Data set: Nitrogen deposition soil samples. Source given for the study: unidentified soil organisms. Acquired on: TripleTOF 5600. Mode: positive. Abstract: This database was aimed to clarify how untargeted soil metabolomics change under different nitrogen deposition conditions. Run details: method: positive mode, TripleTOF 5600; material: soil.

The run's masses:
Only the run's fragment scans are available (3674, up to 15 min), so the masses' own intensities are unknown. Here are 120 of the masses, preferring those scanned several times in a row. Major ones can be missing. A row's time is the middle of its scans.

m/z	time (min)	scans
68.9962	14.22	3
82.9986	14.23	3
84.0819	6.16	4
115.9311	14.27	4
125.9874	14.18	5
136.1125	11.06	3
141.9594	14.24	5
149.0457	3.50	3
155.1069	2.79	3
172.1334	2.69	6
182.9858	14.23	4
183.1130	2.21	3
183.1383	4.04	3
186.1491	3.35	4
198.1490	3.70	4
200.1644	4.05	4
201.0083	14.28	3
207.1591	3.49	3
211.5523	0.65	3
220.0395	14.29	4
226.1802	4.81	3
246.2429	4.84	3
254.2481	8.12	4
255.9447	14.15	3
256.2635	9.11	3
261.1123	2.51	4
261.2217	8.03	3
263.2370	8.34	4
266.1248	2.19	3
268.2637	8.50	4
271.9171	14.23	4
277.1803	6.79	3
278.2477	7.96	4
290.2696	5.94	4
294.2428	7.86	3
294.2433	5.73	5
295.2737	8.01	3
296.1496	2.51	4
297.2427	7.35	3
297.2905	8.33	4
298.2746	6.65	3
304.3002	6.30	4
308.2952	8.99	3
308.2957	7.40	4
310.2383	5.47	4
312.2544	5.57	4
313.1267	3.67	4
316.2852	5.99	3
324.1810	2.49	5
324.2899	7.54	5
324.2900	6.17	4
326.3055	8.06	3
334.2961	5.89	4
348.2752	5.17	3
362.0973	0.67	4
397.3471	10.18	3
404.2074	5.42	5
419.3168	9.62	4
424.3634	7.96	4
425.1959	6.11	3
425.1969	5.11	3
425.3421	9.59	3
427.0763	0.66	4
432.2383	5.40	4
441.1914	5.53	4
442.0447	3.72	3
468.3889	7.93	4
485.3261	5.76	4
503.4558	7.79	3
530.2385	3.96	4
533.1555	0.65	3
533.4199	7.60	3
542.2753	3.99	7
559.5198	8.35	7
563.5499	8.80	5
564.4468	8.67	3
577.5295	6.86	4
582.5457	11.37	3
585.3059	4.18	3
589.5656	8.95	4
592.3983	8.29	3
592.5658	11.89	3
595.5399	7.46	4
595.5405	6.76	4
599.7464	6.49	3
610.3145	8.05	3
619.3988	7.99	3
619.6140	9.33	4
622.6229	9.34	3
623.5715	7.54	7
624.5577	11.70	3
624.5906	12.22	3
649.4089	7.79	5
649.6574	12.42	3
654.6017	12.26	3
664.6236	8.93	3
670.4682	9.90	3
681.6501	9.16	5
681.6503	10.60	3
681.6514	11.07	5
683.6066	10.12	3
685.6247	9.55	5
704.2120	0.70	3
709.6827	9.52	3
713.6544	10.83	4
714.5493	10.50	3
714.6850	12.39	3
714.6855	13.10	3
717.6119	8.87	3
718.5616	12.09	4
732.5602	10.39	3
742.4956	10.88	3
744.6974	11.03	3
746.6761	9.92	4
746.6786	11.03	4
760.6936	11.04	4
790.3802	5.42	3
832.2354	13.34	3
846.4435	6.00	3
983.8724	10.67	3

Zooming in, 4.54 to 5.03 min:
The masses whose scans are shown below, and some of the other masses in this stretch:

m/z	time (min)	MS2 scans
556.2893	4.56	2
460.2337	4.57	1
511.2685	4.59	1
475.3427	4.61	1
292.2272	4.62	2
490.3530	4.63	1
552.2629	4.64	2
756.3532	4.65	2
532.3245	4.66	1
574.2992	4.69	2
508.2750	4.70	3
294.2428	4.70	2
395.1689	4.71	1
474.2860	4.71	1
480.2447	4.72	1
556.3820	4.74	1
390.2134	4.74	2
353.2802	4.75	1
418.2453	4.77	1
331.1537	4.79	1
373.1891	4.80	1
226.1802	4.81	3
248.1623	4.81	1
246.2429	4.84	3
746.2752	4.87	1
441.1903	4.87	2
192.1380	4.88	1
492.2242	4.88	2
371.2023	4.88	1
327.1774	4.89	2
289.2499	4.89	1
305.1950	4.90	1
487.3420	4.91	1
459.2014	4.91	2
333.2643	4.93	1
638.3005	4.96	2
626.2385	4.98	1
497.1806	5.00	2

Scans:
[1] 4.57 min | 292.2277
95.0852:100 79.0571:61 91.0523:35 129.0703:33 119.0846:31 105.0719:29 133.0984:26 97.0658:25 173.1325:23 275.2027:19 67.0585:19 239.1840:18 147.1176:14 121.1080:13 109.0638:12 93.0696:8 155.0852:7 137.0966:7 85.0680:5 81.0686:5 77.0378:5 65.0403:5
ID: Ion formula C18H30NO2+; adduct and structure open. Confidence 0.98.
Peaks: 65.0403 C5H5+ | 77.0378 C6H5+ | 81.0686 C6H9+ | 93.0696 C7H9+ loss of C11H21NO2 | 95.0852 C7H11+ loss of C11H19NO2 | 97.0658 C6H9O+ loss of C12H21NO | 109.0638 C7H9O+ loss of C11H21NO | 119.0846 C9H11+ loss of C9H19NO2 | 129.0703 C10H9+ | 137.0966 C9H13O+ loss of C9H17NO | 147.1176 C11H15+ loss of C7H15NO2 | 155.0852 C12H11+ | 173.1325 C13H17+ loss of C5H13NO2 | 275.2027 C18H27O2+ loss of NH3

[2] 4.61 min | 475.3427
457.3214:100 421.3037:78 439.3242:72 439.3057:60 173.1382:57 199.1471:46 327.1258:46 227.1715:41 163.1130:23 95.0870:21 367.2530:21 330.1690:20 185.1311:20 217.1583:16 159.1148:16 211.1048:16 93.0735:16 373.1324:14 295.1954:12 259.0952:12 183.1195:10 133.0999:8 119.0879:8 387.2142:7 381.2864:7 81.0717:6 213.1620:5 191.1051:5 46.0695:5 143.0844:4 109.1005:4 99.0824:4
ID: Tentative composition C29H47O5+. Some main peaks are unassigned, so the spectrum may be mixed.

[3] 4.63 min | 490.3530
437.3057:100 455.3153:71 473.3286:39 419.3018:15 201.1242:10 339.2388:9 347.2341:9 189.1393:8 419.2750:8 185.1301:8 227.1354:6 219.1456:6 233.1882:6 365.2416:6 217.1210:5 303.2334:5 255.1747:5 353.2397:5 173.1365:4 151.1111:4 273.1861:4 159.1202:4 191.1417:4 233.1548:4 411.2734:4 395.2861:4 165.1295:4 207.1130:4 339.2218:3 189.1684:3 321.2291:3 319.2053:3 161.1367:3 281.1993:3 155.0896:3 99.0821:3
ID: Tentative composition C29H48NO5+. Confidence 0.84.
Peaks: 151.1111 C10H15O+ | 217.1210 C14H17O2+ | 255.1747 C18H23O+ | 273.1861 C18H25O2+ | 303.2334 C20H31O2+ loss of C9H17NO3 | 437.3057 C29H41O3+ loss of 2 H2O + NH3 | 455.3153 C29H43O4+ loss of H2O + NH3 | 473.3286 C29H45O5+ loss of NH3

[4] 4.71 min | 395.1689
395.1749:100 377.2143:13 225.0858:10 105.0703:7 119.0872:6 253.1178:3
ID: Tentative composition C18H28NaO8+. This ion alone may not settle the call.

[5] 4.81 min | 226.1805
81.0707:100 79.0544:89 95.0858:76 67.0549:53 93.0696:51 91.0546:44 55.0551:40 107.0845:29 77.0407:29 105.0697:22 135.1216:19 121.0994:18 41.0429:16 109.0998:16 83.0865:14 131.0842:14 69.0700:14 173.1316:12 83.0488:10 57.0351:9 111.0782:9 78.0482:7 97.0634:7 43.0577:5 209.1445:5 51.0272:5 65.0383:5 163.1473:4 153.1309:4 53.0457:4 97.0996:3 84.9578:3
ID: Ion formula C13H24NO2+; adduct and structure open. Confidence 1.00.
Peaks: 55.0551 C4H7+ loss of C9H17NO2 | 57.0351 C3H5O+ loss of C10H19NO | 65.0383 C5H5+ loss of C8H19NO2 | 67.0549 C5H7+ loss of C8H17NO2 | 69.0700 C5H9+ loss of C8H15NO2 | 79.0544 C6H7+ loss of C7H17NO2 | 81.0707 C6H9+ loss of C7H15NO2 | 83.0488 C5H7O+ loss of C8H17NO | 83.0865 C6H11+ loss of C7H13NO2 | 91.0546 C7H7+ | 93.0696 C7H9+ loss of C6H15NO2 | 95.0858 C7H11+ loss of C6H13NO2 | 105.0697 C8H9+ | 107.0845 C8H11+ loss of C5H13NO2 | 163.1473 C12H19+ loss of CH5NO2 | 173.1316 C13H17+ loss of 2 H2O + NH3

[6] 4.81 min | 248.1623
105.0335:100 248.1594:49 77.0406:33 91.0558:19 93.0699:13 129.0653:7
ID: Ion formula C13H23NNaO2+; adduct and structure open. This ion alone may not settle the call. Confidence 0.98.
Peaks: 91.0558 C7H7+ | 93.0699 C7H9+ loss of C6H14NNaO2 | 105.0335 C7H5O+

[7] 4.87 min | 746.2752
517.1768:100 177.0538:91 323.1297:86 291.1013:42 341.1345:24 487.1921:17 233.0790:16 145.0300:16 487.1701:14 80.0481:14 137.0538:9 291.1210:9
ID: Ion formula C40H44NO13+; adduct and structure open. Confidence 1.00.
Peaks: 145.0300 C9H5O2+ | 177.0538 C10H9O3+ | 291.1013 C19H15O3+ | 291.1210 C16H19O5+ | 323.1297 C20H19O4+ | 341.1345 C27H17+ | 487.1921 C33H27O4+

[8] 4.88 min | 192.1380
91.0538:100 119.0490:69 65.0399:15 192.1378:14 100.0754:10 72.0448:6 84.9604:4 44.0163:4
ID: Putatively DEET (C12H17NO, [M+H]+): CCN(CC)C(=O)c1cccc(C)c1 Isomers are not excluded.
Peaks: 65.0399 C5H5+ loss of C7H13NO | 72.0448 C3H6NO+ loss of C9H12 | 91.0538 C7H7+ (*c1cccc(C)c1) | 100.0754 C5H10NO+ (*C(=O)N(CC)CC) | 119.0490 C8H7O+ (*C(=O)c1cccc(C)c1) | 192.1378 C12H18NO+ precursor

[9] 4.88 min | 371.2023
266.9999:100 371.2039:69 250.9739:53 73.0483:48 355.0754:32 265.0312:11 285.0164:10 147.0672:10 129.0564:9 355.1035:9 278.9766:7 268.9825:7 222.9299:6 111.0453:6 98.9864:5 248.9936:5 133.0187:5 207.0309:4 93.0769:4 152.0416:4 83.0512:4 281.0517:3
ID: Reads as siloxane background ion. Confidence 0.95.

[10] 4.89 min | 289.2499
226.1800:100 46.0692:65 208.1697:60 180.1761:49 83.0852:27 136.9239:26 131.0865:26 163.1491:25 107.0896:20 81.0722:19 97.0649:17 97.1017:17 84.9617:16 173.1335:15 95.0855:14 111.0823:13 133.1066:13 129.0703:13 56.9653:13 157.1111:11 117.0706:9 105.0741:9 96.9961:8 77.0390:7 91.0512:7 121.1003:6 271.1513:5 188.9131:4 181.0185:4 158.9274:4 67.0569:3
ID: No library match. No formula scored well. Small ions: 97.1017 C7H13+, 83.0852 C6H11+, 77.0390 C6H5+.

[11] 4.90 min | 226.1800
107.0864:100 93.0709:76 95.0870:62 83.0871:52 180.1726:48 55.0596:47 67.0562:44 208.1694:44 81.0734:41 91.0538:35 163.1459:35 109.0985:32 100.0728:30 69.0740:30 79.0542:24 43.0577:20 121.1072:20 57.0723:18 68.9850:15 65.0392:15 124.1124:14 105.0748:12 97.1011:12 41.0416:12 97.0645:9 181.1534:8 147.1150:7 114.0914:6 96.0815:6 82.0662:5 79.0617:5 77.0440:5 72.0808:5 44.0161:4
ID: Ion formula C13H24NO2+; adduct and structure open. Confidence 0.98.
Peaks: 65.0392 C5H5+ loss of C8H19NO2 | 72.0808 C4H10N+ loss of C9H14O2 | 79.0542 C6H7+ loss of C7H17NO2 | 82.0662 C5H8N+ loss of C8H16O2 | 83.0871 C6H11+ loss of C7H13NO2 | 91.0538 C7H7+ | 93.0709 C7H9+ loss of C6H15NO2 | 95.0870 C7H11+ loss of C6H13NO2 | 96.0815 C6H10N+ loss of C7H14O2 | 97.0645 C6H9O+ loss of C7H15NO | 97.1011 C7H13+ loss of C6H11NO2 | 107.0864 C8H11+ loss of C5H13NO2 | 114.0914 C6H12NO+ loss of C7H12O | 124.1124 C8H14N+ loss of C5H10O2 | 208.1694 C13H22NO+ loss of H2O

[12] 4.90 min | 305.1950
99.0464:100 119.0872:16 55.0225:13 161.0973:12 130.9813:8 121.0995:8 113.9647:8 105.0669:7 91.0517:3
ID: Tentative composition C15H29O6+. A better scan would help confirm this.

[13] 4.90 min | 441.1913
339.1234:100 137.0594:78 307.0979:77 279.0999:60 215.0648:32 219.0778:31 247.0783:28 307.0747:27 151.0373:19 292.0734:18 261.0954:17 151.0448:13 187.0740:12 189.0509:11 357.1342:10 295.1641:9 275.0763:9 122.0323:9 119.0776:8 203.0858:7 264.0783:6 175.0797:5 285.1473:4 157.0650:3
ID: C25H29O7+; most likely C25H28O7 as [M+H]+. No structure assigned. Confidence 0.88.
Peaks: 137.0594 C8H9O2+ | 203.0858 C16H11+ | 247.0783 C17H11O2+ loss of C8H18O5 | 261.0954 C11H17O7+ loss of C14H12 | 279.0999 C18H15O3+ loss of C7H14O4 | 285.1473 C18H21O3+ loss of C7H8O4 | 307.0979 C19H15O4+ loss of C6H14O3 | 339.1234 C20H19O5+ loss of C5H10O2 | 357.1342 C20H21O6+ loss of C5H8O
Structure candidates for C25H28O7 [M+H]+, most likely first: COc1cc(C2Oc3c(OC)cc(C=CC=O)cc3C2COC(=O)CC(C)C)ccc1O (0.50) | none of these (0.50)

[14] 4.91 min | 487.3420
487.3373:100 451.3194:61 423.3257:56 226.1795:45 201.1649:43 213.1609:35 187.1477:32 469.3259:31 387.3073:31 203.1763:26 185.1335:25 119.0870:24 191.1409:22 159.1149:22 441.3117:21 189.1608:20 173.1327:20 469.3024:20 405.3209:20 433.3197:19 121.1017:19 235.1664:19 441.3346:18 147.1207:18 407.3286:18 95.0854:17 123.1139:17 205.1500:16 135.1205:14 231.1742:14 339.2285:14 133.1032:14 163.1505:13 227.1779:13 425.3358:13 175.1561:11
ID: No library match. No formula scored well. Neutral losses: 2 H2O to 451.3194, CH2O2 to 441.3346, CH2O2 + H2O to 423.3257. Small ions: 121.1017 C9H13+.

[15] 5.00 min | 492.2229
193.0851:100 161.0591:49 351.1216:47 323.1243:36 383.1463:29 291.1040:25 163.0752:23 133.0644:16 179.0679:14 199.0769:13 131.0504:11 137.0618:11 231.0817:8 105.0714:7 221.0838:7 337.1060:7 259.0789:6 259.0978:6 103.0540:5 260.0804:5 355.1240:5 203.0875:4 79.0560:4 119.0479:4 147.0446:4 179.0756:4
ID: Ion formula C25H34NO9+; adduct and structure open. Confidence 1.00. Class: Phenols.
Peaks: 103.0540 C8H7+ | 105.0714 C8H9+ | 131.0504 C9H7O+ | 133.0644 C9H9O+ | 161.0591 C10H9O2+ | 163.0752 C10H11O2+ | 193.0851 C11H13O3+ | 199.0769 C13H11O2+ | 203.0875 C16H11+ | 231.0817 C17H11O+ | 259.0978 C15H15O4+ | 383.1463 C22H23O6+

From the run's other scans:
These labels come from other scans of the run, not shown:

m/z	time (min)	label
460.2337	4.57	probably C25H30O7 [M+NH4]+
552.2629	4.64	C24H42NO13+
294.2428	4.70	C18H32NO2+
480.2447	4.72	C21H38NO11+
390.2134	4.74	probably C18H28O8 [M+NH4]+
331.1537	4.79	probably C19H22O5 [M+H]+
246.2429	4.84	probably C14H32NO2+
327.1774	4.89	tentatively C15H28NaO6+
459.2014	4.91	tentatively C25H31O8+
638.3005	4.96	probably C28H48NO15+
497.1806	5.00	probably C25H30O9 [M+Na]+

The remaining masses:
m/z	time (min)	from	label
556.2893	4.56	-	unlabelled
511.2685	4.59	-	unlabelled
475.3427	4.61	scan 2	tentatively C29H47O5+ (the spectrum may be mixed)
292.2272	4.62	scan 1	C18H30NO2+
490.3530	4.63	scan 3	tentatively C29H48NO5+
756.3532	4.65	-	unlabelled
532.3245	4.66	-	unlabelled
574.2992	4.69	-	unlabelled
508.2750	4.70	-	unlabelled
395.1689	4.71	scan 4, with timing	probably [M+Na]+ of the molecule that gives 390.2134 (C18H28O8)
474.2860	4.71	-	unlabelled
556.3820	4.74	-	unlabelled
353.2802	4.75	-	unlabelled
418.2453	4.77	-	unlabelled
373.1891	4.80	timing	probably [M+H]+ of the molecule that gives 390.2134 (C18H28O8)
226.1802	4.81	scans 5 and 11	C13H24NO2+
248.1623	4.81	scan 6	probably C13H23NNaO2+
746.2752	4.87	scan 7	C40H44NO13+
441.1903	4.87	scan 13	probably C25H28O7 [M+H]+
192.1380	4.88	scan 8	putatively DEET, C12H17NO [M+H]+
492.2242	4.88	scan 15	C25H34NO9+
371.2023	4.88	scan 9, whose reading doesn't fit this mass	unlabelled
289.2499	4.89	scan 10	unlabelled
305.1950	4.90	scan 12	tentatively C15H29O6+
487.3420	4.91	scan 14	unlabelled
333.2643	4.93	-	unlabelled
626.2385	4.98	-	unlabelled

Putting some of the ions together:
- At 4.74 min, 3 masses probably come from one molecule, C18H28O8: 390.2134 [M+NH4]+, 373.1891 [M+H]+ and 395.1689 [M+Na]+.